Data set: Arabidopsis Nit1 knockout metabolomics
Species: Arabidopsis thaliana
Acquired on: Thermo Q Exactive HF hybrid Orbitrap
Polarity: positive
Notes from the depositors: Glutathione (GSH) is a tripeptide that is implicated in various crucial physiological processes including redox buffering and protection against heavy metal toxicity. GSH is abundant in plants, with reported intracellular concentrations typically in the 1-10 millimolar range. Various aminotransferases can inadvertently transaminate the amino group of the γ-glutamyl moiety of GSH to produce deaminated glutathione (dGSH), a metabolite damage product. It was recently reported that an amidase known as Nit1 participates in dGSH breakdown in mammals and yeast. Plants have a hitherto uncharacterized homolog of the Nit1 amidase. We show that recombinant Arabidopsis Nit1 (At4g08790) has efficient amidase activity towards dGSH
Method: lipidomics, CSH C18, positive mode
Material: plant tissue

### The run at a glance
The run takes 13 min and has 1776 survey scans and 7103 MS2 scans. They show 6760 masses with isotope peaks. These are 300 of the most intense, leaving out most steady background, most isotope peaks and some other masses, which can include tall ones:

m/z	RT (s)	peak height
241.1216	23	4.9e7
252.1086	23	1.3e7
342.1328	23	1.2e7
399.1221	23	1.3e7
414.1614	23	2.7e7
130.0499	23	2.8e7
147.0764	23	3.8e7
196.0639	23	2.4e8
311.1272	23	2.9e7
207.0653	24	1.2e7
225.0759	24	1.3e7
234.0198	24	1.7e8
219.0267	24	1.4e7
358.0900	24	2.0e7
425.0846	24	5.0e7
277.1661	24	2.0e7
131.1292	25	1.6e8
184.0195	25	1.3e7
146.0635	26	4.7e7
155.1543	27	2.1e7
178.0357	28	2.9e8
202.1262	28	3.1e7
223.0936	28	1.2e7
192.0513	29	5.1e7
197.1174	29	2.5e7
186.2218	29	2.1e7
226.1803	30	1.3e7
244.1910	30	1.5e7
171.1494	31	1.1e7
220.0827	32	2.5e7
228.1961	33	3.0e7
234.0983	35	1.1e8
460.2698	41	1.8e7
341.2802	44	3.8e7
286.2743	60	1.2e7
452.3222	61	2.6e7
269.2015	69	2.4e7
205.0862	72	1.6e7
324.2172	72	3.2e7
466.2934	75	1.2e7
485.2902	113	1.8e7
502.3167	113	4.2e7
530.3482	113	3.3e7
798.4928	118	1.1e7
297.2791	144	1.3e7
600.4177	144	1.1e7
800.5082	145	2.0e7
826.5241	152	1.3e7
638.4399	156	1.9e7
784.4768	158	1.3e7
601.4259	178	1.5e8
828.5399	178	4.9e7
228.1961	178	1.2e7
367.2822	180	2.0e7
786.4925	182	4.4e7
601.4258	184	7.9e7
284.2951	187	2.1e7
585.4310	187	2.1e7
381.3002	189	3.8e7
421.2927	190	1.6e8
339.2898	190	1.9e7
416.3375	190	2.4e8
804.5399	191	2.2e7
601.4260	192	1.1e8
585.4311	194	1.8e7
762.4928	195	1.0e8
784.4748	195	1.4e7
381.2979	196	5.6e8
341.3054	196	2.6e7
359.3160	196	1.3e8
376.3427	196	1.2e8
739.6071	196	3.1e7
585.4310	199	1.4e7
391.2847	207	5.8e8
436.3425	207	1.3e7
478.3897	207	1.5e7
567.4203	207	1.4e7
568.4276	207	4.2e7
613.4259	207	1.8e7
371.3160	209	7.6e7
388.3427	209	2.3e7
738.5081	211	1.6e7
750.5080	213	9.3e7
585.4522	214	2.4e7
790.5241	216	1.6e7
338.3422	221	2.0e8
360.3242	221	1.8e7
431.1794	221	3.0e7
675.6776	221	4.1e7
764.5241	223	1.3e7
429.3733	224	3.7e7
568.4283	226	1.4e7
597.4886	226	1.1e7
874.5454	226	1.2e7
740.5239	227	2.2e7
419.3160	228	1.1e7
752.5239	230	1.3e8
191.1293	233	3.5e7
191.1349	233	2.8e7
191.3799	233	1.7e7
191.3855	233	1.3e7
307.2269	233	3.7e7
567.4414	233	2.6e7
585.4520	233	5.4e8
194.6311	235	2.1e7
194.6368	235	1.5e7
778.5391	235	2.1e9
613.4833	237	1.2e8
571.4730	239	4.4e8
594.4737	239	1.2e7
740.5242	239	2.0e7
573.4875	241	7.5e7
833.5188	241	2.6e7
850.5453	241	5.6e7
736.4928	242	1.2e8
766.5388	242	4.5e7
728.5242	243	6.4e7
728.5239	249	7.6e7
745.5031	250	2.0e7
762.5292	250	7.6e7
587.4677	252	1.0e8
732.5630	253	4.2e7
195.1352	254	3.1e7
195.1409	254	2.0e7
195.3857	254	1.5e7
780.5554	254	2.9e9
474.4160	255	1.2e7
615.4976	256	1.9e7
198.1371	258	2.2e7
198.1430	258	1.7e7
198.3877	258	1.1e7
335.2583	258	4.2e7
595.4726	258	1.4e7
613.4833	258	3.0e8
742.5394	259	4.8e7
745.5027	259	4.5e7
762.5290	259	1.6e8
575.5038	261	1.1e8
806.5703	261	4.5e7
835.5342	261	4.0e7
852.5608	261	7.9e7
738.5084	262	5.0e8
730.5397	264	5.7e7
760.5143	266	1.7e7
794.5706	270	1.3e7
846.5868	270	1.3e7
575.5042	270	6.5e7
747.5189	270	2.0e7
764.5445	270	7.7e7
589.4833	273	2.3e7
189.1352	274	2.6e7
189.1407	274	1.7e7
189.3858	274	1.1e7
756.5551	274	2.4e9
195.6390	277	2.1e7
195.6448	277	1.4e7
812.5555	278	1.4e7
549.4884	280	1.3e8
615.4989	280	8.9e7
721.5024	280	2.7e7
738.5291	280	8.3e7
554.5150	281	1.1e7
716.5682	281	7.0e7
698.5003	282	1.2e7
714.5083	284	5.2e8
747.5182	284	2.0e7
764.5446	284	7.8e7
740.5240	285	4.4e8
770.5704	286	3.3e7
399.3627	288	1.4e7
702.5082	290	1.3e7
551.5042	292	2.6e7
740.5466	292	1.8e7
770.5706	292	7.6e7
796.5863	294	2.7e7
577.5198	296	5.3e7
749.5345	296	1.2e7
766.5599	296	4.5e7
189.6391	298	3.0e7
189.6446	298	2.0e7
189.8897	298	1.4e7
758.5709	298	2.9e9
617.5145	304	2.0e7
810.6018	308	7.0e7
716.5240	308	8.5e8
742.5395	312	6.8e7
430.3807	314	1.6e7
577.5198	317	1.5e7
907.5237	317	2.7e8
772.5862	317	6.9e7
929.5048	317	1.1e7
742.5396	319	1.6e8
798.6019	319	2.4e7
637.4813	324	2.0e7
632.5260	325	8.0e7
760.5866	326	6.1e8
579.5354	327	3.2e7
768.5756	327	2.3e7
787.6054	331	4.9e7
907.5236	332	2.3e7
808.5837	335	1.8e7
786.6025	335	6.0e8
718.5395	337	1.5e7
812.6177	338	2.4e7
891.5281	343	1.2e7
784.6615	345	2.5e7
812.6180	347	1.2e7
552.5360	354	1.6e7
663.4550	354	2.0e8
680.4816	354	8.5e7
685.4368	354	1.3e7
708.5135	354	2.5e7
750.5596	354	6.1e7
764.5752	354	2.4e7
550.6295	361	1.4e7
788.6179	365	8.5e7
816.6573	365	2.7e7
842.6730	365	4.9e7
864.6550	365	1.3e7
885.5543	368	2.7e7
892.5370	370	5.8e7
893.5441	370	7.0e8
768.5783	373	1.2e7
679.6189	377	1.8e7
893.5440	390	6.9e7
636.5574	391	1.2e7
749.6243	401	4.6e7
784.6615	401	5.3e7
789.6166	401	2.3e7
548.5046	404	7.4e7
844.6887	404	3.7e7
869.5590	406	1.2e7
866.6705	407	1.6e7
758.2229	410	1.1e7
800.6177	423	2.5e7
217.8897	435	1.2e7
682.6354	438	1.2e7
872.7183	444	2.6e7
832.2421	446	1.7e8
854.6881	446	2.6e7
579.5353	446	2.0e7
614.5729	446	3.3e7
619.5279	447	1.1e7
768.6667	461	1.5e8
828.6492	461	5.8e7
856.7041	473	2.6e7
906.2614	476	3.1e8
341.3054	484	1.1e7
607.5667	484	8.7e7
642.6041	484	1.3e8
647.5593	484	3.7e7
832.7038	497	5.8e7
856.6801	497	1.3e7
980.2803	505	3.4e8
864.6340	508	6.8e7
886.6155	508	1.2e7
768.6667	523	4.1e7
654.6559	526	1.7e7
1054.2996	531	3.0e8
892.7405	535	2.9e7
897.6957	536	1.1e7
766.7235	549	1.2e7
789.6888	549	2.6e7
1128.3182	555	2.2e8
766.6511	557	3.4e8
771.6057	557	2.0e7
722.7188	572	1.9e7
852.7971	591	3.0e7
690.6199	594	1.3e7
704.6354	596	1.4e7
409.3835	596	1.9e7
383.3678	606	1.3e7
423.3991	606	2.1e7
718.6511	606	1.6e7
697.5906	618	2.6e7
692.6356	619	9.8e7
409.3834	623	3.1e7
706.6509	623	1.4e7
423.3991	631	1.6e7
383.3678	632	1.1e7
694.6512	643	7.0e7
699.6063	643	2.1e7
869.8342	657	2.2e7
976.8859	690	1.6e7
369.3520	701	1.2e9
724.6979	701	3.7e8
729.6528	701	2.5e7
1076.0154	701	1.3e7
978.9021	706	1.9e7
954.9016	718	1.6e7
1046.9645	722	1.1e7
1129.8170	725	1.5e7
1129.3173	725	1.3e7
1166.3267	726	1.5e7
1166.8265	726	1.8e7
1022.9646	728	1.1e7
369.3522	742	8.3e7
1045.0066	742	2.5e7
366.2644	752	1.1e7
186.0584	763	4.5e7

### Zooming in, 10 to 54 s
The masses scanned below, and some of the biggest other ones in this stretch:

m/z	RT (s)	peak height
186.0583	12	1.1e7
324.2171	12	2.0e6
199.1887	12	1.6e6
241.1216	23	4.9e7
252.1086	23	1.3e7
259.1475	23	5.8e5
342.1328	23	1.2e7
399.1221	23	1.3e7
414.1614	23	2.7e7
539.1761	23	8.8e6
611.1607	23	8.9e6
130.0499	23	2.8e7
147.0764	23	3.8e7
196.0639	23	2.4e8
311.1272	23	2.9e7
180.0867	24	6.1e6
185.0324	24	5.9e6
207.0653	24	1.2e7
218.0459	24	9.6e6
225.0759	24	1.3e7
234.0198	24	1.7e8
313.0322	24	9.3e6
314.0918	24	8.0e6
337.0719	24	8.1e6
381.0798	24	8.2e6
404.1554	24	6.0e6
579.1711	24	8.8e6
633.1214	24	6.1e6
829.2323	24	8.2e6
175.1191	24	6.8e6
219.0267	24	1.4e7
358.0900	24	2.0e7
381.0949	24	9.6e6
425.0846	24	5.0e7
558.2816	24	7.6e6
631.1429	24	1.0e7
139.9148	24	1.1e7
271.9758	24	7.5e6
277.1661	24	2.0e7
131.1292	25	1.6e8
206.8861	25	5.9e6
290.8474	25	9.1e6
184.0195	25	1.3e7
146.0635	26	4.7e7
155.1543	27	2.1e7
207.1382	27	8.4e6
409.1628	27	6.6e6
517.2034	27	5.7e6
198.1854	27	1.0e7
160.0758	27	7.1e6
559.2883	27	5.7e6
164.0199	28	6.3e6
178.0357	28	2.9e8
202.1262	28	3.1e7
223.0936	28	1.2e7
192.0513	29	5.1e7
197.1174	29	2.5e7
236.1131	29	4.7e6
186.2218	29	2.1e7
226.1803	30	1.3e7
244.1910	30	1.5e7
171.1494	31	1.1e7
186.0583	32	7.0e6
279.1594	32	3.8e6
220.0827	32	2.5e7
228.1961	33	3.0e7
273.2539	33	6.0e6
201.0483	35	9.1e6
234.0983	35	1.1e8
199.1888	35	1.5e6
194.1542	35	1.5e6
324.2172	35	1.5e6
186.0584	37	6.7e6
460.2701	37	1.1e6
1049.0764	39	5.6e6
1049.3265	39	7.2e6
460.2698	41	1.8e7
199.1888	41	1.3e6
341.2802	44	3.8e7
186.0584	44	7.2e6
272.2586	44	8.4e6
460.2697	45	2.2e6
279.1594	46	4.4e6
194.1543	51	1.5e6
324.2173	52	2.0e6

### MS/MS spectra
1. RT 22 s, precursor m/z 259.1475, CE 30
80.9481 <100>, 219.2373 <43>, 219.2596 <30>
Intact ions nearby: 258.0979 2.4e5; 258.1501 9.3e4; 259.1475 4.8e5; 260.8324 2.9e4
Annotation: Ion formula probably C12H23N2O2S+. Another ion of the same compound would help confirm this.

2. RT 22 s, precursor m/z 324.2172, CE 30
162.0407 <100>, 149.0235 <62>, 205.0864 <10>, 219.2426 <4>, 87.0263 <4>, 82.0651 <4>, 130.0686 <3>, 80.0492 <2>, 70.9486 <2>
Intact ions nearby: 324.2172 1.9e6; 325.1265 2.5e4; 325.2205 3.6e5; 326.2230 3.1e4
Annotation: Ion formula probably C18H30NO4+. Much of the strong signal is not assigned to this ion.

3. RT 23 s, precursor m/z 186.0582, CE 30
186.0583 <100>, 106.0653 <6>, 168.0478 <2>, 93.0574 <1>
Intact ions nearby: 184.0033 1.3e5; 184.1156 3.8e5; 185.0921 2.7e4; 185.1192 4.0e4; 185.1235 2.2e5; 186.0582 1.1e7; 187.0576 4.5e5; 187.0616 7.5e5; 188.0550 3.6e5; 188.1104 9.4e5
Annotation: Ion formula probably C8H12NO2S+. The call may need more than this one scan. Confidence 0.56.
Assigned peaks: 93.0574 C6H7N+•; 106.0653 C7H8N+ (CH4O2S lost); 168.0478 C8H10NOS+ (H2O lost); 186.0583 C8H12NO2S+ precursor

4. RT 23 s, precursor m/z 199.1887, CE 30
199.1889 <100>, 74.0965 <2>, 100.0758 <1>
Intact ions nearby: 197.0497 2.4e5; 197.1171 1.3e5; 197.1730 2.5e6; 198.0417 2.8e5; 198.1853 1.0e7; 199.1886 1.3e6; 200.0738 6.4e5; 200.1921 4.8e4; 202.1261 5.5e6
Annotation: Ion formula C12H24NO+; adduct and structure open. What was isolated is the M+1 isotope of that ion. Confidence 0.97.

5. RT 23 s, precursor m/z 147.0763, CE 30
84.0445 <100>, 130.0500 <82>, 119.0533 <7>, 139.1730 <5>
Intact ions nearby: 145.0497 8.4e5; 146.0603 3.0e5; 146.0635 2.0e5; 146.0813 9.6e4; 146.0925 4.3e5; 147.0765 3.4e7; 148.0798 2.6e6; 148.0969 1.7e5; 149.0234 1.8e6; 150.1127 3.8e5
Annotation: Ion formula C5H11N2O3+; adduct and structure open. Confidence 0.99.
Assigned peaks: 84.0445 C4H6NO+ (CH5NO2 lost); 130.0500 C5H8NO3+ (NH3 lost)
Structure candidates for C5H10N2O3 [M+H]+, most likely first: Glutamine, NC(=O)CCC(N)C(=O)O (0.14); not listed (0.86)

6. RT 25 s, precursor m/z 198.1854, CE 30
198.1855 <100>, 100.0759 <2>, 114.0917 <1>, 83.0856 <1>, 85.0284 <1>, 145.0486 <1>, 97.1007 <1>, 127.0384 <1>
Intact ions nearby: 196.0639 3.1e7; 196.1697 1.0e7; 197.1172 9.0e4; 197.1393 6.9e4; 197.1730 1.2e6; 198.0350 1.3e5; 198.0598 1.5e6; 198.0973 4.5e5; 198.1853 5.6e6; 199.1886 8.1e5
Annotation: Candidate ion formulas, none certain: C12H24NO+ 0.66. Top candidate: [M+H]+ of C12H23NO. Under C12H24NO+: assigned ions: 114.0917 C6H12NO+, 100.0759 C5H10NO+, 97.1007 C7H13+, 83.0856 C6H11+. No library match.

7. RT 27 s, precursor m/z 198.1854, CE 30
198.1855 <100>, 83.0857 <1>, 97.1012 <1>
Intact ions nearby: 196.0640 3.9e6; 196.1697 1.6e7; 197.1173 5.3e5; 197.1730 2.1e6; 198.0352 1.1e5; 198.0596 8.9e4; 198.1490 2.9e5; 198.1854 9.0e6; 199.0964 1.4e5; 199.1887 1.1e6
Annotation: Ion formula C12H24NO+; adduct and structure open. A better scan would help confirm this. Confidence 0.95.
Assigned peaks: 83.0857 C6H11+ (C6H13NO lost); 97.1012 C7H13+ (C5H11NO lost); 198.1855 C12H24NO+ precursor

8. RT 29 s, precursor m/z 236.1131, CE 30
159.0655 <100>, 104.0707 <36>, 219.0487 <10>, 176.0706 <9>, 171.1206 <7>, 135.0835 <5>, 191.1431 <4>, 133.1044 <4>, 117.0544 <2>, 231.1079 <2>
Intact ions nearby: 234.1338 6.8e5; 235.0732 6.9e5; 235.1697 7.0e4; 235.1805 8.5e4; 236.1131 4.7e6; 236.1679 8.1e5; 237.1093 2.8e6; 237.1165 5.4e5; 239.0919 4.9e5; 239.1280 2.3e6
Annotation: Ion formula C9H18NO6+; adduct and structure open. Confidence 1.00.
Assigned peaks: 159.0655 C7H11O4+ (C2H7NO2 lost)

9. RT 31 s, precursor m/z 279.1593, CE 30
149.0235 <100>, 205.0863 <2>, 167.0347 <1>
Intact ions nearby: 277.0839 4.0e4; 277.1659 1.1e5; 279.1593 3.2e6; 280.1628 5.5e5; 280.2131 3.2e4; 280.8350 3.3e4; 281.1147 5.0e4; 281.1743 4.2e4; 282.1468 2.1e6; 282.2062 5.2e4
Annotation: Tentatively Diisobutyl phthalate, CC(C)COC(=O)c1ccccc1C(=O)OCC(C)C or a related isomer (C16H22O4, [M+H]+). Confidence 0.52. Likely class: Benzene and substituted derivatives.
Assigned peaks: 149.0235 C8H5O3+ (C8H18O lost)

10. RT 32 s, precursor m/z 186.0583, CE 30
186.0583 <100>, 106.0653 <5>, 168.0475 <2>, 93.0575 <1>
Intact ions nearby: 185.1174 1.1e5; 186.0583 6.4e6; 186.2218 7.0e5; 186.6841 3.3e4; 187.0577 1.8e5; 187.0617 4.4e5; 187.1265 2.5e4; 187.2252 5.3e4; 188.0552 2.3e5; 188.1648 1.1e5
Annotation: Ion formula probably C8H12NO2S+. The call may need more than this one scan. Confidence 0.78.
Assigned peaks: 93.0575 C6H7N+•; 106.0653 C7H8N+ (CH4O2S lost); 168.0475 C8H10NOS+ (H2O lost); 186.0583 C8H12NO2S+ precursor

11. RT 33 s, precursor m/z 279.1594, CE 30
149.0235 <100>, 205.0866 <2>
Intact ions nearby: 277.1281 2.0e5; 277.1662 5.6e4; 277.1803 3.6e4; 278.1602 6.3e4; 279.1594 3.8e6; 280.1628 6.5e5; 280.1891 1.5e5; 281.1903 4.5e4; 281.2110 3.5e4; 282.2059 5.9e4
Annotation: Tentatively Dibutyl phthalate, CCCCOC(=O)c1ccccc1C(=O)OCCCC or a related isomer (C16H22O4, [M+H]+). Confidence 0.61. Likely class: Benzene and substituted derivatives.
Assigned peaks: 149.0235 C8H5O3+ (C8H18O lost)
Structure candidates for C16H22O4 [M+H]+, most likely first: Dibutyl phthalate, CCCCOC(=O)c1ccccc1C(=O)OCCCC (0.48); Diisobutyl phthalate, CC(C)COC(=O)c1ccccc1C(=O)OCC(C)C (0.07); Octyl hydrogen phthalate, CCCCCCCCOC(=O)c1ccccc1C(=O)O (0.06); MEHP, CCCCC(CC)COC(=O)c1ccccc1C(=O)O (0.04); not listed (0.35)

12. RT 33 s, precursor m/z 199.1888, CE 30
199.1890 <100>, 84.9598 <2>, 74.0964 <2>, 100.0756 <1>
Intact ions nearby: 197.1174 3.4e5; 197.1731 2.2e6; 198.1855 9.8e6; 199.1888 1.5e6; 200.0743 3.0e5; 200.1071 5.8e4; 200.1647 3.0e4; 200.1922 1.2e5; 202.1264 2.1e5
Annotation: Ion formula C12H24NO+; adduct and structure open. What was isolated is the M+1 isotope of that ion. Confidence 0.94.

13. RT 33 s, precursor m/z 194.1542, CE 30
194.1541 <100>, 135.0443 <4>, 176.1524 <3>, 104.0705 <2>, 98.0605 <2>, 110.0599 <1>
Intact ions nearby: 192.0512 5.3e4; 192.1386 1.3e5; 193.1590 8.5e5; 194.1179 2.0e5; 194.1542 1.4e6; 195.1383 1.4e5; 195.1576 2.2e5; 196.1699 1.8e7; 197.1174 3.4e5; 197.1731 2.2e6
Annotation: Ion formula probably C12H20NO+. Another ion of the same compound would help confirm this.

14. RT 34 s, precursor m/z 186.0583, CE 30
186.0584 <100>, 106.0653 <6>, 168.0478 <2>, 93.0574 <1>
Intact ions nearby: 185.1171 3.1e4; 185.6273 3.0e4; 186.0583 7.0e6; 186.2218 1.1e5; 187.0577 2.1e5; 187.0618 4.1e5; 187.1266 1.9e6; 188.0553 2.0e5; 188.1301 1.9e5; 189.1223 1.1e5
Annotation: Ion formula probably C8H12NO2S+. The call may need more than this one scan. Confidence 0.73.
Assigned peaks: 93.0574 C6H7N+•; 106.0653 C7H8N+ (CH4O2S lost); 168.0478 C8H10NOS+ (H2O lost); 186.0584 C8H12NO2S+ precursor

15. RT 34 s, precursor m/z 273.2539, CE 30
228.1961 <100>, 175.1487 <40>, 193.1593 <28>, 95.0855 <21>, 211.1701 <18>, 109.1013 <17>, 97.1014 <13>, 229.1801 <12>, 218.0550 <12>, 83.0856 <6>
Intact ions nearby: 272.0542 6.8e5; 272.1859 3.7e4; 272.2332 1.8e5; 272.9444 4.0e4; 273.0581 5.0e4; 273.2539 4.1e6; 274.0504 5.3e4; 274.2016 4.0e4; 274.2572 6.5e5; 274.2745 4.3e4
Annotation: Ion formula probably C15H33N2O2+. Another ion of the same compound would help confirm this. Confidence 0.83.
Assigned peaks: 83.0856 C6H11+ (C9H22N2O2 lost); 95.0855 C7H11+; 97.1014 C7H13+ (C8H20N2O2 lost); 109.1013 C8H13+; 228.1961 C13H26NO2+ (C2H7N lost)

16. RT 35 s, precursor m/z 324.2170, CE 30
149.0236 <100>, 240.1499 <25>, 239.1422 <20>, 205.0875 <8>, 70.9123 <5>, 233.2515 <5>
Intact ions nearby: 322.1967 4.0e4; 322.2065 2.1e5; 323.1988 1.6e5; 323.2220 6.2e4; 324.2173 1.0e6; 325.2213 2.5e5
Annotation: Ion formula probably C18H30NO4+. Confidence 0.71. Likely class: Benzene and substituted derivatives.
Assigned peaks: 149.0236 C8H5O3+

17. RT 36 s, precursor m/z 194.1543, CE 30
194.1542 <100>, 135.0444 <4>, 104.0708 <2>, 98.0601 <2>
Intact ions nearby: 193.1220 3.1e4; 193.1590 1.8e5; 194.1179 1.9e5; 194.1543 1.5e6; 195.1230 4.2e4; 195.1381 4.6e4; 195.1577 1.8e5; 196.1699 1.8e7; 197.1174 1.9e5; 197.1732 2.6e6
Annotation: Ion formula probably C12H20NO+. Another ion of the same compound would help confirm this.

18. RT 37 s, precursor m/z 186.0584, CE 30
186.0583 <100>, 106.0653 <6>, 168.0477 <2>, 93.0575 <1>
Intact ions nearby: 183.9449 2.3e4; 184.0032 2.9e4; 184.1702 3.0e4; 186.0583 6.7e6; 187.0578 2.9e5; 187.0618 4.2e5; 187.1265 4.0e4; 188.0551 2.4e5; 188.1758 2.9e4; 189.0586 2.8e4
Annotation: Ion formula probably C8H12NO2S+. The call may need more than this one scan. Confidence 0.82.
Assigned peaks: 93.0575 C6H7N+•; 106.0653 C7H8N+ (CH4O2S lost); 168.0477 C8H10NOS+ (H2O lost); 186.0583 C8H12NO2S+ precursor

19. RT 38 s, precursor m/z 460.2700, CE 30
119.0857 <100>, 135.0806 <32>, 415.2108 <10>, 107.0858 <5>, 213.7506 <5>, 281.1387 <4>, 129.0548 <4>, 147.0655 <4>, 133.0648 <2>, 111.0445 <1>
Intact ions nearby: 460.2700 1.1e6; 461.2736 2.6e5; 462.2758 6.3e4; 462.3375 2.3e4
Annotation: Ion formula probably C26H38NO6+. A better scan would help confirm this. Confidence 0.80.
Assigned peaks: 107.0858 C8H11+; 119.0857 C9H11+; 135.0806 C9H11O+; 281.1387 C15H21O5+ (C11H17NO lost); 415.2108 C24H31O6+ (C2H7N lost)

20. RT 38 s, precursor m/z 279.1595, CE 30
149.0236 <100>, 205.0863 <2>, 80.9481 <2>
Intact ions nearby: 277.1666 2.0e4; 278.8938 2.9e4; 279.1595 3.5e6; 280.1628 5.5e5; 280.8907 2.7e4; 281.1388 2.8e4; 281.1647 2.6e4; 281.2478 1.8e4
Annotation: Tentatively Dibutyl phthalate, CCCCOC(=O)c1ccccc1C(=O)OCCCC or a related isomer (C16H22O4, [M+H]+). Confidence 0.61. Likely class: Benzene and substituted derivatives.
Assigned peaks: 149.0236 C8H5O3+ (C8H18O lost)
Structure candidates for C16H22O4 [M+H]+, most likely first: Dibutyl phthalate, CCCCOC(=O)c1ccccc1C(=O)OCCCC (0.47); Diisobutyl phthalate, CC(C)COC(=O)c1ccccc1C(=O)OCC(C)C (0.06); Octyl hydrogen phthalate, CCCCCCCCOC(=O)c1ccccc1C(=O)O (0.04); Butyl isobutyl phthalate, CCCCOC(=O)c1ccccc1C(=O)OCC(C)C (0.03); not listed (0.40)

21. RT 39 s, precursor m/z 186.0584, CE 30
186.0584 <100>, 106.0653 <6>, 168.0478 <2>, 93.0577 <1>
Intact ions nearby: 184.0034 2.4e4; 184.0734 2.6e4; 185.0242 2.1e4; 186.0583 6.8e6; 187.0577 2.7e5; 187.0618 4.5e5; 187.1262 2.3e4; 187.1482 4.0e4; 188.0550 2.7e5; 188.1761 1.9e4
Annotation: Ion formula probably C8H12NO2S+. The call may need more than this one scan. Confidence 0.77.
Assigned peaks: 93.0577 C6H7N+•; 106.0653 C7H8N+ (CH4O2S lost); 168.0478 C8H10NOS+ (H2O lost); 186.0584 C8H12NO2S+ precursor

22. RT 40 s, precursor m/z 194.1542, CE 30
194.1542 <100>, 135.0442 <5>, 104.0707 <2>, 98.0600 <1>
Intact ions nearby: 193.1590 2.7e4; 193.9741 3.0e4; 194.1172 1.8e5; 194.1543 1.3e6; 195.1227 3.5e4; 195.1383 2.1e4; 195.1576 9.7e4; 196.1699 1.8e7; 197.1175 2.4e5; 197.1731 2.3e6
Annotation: Ion formula probably C12H20NO+. Another ion of the same compound would help confirm this.

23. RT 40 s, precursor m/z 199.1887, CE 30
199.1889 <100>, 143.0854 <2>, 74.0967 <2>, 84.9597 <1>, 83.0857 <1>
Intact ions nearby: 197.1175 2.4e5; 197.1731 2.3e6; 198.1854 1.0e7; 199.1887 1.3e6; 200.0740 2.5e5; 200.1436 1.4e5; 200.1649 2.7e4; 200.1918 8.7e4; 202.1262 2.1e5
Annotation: Ion formula probably C12H24NO+. What was isolated is the M+1 isotope of that ion.

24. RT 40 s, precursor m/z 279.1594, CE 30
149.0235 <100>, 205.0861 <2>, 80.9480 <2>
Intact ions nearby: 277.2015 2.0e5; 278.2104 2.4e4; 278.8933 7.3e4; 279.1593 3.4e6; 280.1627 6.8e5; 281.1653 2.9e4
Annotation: Tentatively Dibutyl phthalate, CCCCOC(=O)c1ccccc1C(=O)OCCCC or a related isomer (C16H22O4, [M+H]+). Confidence 0.61. Likely class: Benzene and substituted derivatives.
Assigned peaks: 149.0235 C8H5O3+ (C8H18O lost)
Structure candidates for C16H22O4 [M+H]+, most likely first: Dibutyl phthalate, CCCCOC(=O)c1ccccc1C(=O)OCCCC (0.48); Diisobutyl phthalate, CC(C)COC(=O)c1ccccc1C(=O)OCC(C)C (0.06); Octyl hydrogen phthalate, CCCCCCCCOC(=O)c1ccccc1C(=O)O (0.05); not listed (0.41)

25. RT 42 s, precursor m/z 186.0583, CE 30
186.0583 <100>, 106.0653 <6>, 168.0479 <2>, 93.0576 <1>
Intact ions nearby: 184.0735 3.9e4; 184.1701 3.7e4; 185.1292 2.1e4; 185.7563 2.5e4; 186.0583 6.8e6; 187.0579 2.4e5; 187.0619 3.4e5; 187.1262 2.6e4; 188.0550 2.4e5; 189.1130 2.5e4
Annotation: Ion formula probably C8H12NO2S+. The call may need more than this one scan. Confidence 0.64.
Assigned peaks: 93.0576 C6H7N+•; 106.0653 C7H8N+ (CH4O2S lost); 168.0479 C8H10NOS+ (H2O lost); 186.0583 C8H12NO2S+ precursor

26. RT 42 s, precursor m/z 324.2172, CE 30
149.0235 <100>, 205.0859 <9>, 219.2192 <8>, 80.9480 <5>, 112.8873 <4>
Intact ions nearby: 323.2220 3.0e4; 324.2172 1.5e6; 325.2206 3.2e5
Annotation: Ion C18H30NO4+, likely [M+NH4]+ of C18H26O4; structure open. Confidence 0.97. Likely class: Benzene and substituted derivatives.
Assigned peaks: 149.0235 C8H5O3+
Structure candidates for C18H26O4 [M+NH4]+, most likely first: 1-O-butyl 2-O-hexyl benzene-1,2-dicarboxylate, CCCCCCOC(=O)c1ccccc1C(=O)OCCCC (0.12); not listed (0.88)

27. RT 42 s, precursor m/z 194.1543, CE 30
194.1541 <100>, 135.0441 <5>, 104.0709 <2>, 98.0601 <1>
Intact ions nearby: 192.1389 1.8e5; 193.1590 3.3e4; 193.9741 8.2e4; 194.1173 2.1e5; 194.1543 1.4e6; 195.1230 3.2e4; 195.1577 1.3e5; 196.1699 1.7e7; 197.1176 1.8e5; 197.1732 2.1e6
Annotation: Ion formula C12H20NO+; adduct and structure open. Another ion of the same compound would help confirm this.

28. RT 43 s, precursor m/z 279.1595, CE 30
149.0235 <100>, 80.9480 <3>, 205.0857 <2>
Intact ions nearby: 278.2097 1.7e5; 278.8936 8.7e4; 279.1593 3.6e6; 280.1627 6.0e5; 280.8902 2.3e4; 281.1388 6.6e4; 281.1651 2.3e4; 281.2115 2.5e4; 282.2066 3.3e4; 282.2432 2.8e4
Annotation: Tentatively Dibutyl phthalate, CCCCOC(=O)c1ccccc1C(=O)OCCCC or a related isomer (C16H22O4, [M+H]+). Confidence 0.61. Likely class: Benzene and substituted derivatives.
Assigned peaks: 149.0235 C8H5O3+ (C8H18O lost)
Structure candidates for C16H22O4 [M+H]+, most likely first: Dibutyl phthalate, CCCCOC(=O)c1ccccc1C(=O)OCCCC (0.47); Diisobutyl phthalate, CC(C)COC(=O)c1ccccc1C(=O)OCC(C)C (0.06); Octyl hydrogen phthalate, CCCCCCCCOC(=O)c1ccccc1C(=O)O (0.05); not listed (0.42)

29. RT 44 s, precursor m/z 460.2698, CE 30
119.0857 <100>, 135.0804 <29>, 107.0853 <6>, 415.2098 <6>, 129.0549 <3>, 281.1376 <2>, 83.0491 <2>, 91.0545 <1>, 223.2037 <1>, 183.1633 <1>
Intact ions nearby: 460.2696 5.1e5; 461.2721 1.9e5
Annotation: Ion formula probably C26H38NO6+. A better scan would help confirm this. Confidence 0.80.
Assigned peaks: 107.0853 C8H11+; 119.0857 C9H11+; 135.0804 C9H11O+

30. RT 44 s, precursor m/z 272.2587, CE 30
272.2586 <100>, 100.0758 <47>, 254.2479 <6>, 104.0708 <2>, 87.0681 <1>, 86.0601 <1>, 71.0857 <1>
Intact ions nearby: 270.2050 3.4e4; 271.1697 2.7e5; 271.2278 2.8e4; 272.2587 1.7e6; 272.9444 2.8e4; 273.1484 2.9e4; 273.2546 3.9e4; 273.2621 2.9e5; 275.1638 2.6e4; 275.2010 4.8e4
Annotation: Ion C16H34NO2+, likely [M+H]+ of C16H33NO2; structure open. Confidence 0.96.
Assigned peaks: 100.0758 C5H10NO+ (C11H24O lost); 254.2479 C16H32NO+ (H2O lost); 272.2586 C16H34NO2+ precursor
Structure candidates for C16H33NO2 [M+H]+, most likely first: 4-dodecyl-4-oxidomorpholin-4-ium, CCCCCCCCCCCC[N+]1([O-])CCOCC1 (0.23); not listed (0.77)

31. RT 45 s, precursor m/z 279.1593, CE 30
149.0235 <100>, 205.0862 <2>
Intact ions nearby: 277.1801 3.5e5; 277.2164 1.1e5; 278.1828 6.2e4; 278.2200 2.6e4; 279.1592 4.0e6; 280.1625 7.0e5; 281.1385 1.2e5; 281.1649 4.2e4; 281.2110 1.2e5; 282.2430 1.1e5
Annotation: Tentatively Dibutyl phthalate, CCCCOC(=O)c1ccccc1C(=O)OCCCC or a related isomer (C16H22O4, [M+H]+). Confidence 0.61. Likely class: Benzene and substituted derivatives.
Assigned peaks: 149.0235 C8H5O3+ (C8H18O lost)
Structure candidates for C16H22O4 [M+H]+, most likely first: Dibutyl phthalate, CCCCOC(=O)c1ccccc1C(=O)OCCCC (0.48); Diisobutyl phthalate, CC(C)COC(=O)c1ccccc1C(=O)OCC(C)C (0.07); Octyl hydrogen phthalate, CCCCCCCCOC(=O)c1ccccc1C(=O)O (0.05); MEHP, CCCCC(CC)COC(=O)c1ccccc1C(=O)O (0.04); not listed (0.36)

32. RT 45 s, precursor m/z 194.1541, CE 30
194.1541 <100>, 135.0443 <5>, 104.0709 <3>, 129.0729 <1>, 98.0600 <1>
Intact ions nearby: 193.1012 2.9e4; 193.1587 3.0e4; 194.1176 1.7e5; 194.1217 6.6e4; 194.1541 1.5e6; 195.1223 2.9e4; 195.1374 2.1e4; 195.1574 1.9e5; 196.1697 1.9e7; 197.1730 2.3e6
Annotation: Ion formula probably C12H20NO+. Another ion of the same compound would help confirm this.

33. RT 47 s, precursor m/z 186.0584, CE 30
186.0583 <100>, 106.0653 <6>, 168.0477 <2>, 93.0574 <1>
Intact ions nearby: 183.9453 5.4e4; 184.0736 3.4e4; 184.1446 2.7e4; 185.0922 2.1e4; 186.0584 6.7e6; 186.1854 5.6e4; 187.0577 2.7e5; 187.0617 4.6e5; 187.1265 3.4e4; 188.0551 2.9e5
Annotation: Ion formula probably C8H12NO2S+. The call may need more than this one scan. Confidence 0.82.
Assigned peaks: 93.0574 C6H7N+•; 106.0653 C7H8N+ (CH4O2S lost); 168.0477 C8H10NOS+ (H2O lost); 186.0583 C8H12NO2S+ precursor

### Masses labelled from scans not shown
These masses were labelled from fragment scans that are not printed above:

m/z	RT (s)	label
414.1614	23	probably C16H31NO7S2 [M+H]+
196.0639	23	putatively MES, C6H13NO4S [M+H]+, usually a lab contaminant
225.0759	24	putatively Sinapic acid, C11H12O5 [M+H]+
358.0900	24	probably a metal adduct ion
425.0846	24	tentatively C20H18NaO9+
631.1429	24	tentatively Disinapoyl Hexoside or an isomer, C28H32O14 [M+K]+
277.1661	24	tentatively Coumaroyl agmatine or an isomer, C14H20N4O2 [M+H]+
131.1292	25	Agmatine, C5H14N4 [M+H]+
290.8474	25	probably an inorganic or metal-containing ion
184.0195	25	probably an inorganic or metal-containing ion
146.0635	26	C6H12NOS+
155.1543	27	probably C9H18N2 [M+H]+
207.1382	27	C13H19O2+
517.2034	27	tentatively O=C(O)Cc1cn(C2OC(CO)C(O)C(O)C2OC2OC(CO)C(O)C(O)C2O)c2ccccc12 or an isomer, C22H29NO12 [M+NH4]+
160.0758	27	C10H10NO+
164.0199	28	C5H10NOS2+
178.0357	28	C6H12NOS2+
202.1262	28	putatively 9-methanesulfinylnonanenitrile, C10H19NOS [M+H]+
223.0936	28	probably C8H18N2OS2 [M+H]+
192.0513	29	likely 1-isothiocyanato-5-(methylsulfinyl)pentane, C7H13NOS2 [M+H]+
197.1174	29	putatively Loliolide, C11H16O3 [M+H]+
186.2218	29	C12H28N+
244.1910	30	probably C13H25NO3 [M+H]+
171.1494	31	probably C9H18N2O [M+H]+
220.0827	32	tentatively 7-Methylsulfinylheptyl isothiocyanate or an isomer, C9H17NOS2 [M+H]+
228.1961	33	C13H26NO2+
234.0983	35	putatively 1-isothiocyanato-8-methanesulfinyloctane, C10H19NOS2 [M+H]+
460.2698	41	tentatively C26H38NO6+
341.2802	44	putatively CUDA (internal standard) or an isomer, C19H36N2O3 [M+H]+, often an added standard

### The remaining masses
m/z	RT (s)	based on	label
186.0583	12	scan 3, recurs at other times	tentatively C8H12NO2S+ (perhaps background, or a peak's tail)
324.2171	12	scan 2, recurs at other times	tentatively C18H30NO4+ (the spectrum may be mixed) (perhaps background, or a peak's tail)
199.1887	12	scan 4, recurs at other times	perhaps an isotope peak of C12H24NO+ (perhaps background, or a peak's tail)
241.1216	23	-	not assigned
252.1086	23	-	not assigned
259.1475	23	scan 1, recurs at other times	tentatively C12H23N2O2S+ (perhaps background, or a peak's tail)
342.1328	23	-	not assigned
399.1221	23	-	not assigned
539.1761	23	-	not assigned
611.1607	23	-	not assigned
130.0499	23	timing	probably [M+H-NH3]+ of the molecule that gives 147.0764 (C5H10N2O3)
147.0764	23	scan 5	C5H11N2O3+, which with 185.0324 and 130.0499 fits [M+H]+ of C5H10N2O3
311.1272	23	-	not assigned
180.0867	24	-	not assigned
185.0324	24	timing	probably [M+K]+ of the molecule that gives 147.0764 (C5H10N2O3)
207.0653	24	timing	probably [M+H-H2O]+ of the molecule that gives 225.0759 (putatively Sinapic acid)
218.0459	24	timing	probably [M+Na]+ of the molecule that gives 196.0639 (putatively MES), usually a lab contaminant
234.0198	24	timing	probably [M+K]+ of the molecule that gives 196.0639 (putatively MES), usually a lab contaminant
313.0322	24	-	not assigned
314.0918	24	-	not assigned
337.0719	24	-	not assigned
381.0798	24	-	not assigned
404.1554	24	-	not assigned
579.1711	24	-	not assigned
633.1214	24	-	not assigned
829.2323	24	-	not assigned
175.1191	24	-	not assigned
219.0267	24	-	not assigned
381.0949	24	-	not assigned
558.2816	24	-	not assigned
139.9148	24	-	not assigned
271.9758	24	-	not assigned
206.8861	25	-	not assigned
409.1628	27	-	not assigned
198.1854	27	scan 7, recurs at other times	probably C12H24NO+ (perhaps background, or a peak's tail)
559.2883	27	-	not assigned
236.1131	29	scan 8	C9H18NO6+
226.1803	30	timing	probably [M+H-H2O]+ of the molecule that gives 244.1910 (C13H25NO3)
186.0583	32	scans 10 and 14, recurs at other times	tentatively C8H12NO2S+ (perhaps background, or a peak's tail)
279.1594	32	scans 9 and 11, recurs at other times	tentatively Diisobutyl phthalate or an isomer, C16H22O4 [M+H]+, usually a lab contaminant (perhaps background, or a peak's tail)
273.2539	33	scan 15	tentatively C15H33N2O2+
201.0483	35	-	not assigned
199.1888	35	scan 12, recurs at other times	perhaps an isotope peak of C12H24NO+ (perhaps background, or a peak's tail)
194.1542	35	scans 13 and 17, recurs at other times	tentatively C12H20NO+ (perhaps background, or a peak's tail)
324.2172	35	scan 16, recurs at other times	tentatively C18H30NO4+ (perhaps background, or a peak's tail)
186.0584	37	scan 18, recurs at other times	tentatively C8H12NO2S+ (perhaps background, or a peak's tail)
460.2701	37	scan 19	tentatively C26H38NO6+
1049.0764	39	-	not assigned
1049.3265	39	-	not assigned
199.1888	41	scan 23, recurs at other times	perhaps an isotope peak of C12H24NO+ (perhaps background, or a peak's tail)
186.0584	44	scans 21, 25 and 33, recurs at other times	tentatively C8H12NO2S+ (perhaps background, or a peak's tail)
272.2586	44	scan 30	probably C16H33NO2 [M+H]+
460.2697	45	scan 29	tentatively C26H38NO6+
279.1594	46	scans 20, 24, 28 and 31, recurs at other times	tentatively Dibutyl phthalate or an isomer, C16H22O4 [M+H]+, usually a lab contaminant (perhaps background, or a peak's tail)
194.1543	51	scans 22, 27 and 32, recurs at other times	tentatively C12H20NO+ (perhaps background, or a peak's tail)
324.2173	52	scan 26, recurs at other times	probably C18H26O4 [M+NH4]+ (perhaps background, or a peak's tail)

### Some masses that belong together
- At 23 s, 3 masses probably come from one molecule, putatively MES (C6H13NO4S), usually a lab contaminant: 196.0639 [M+H]+, 218.0459 [M+Na]+ and 234.0198 [M+K]+.
- At 23 s, 3 masses probably come from one molecule, C5H10N2O3: 147.0764 [M+H]+, 185.0324 [M+K]+ and 130.0499 [M+H-NH3]+.
- At 24 s, 2 masses probably come from one molecule, putatively Sinapic acid (C11H12O5): 225.0759 [M+H]+ and 207.0653 [M+H-H2O]+.
- At 30 s, 2 masses probably come from one molecule, C13H25NO3: 244.1910 [M+H]+ and 226.1803 [M+H-H2O]+.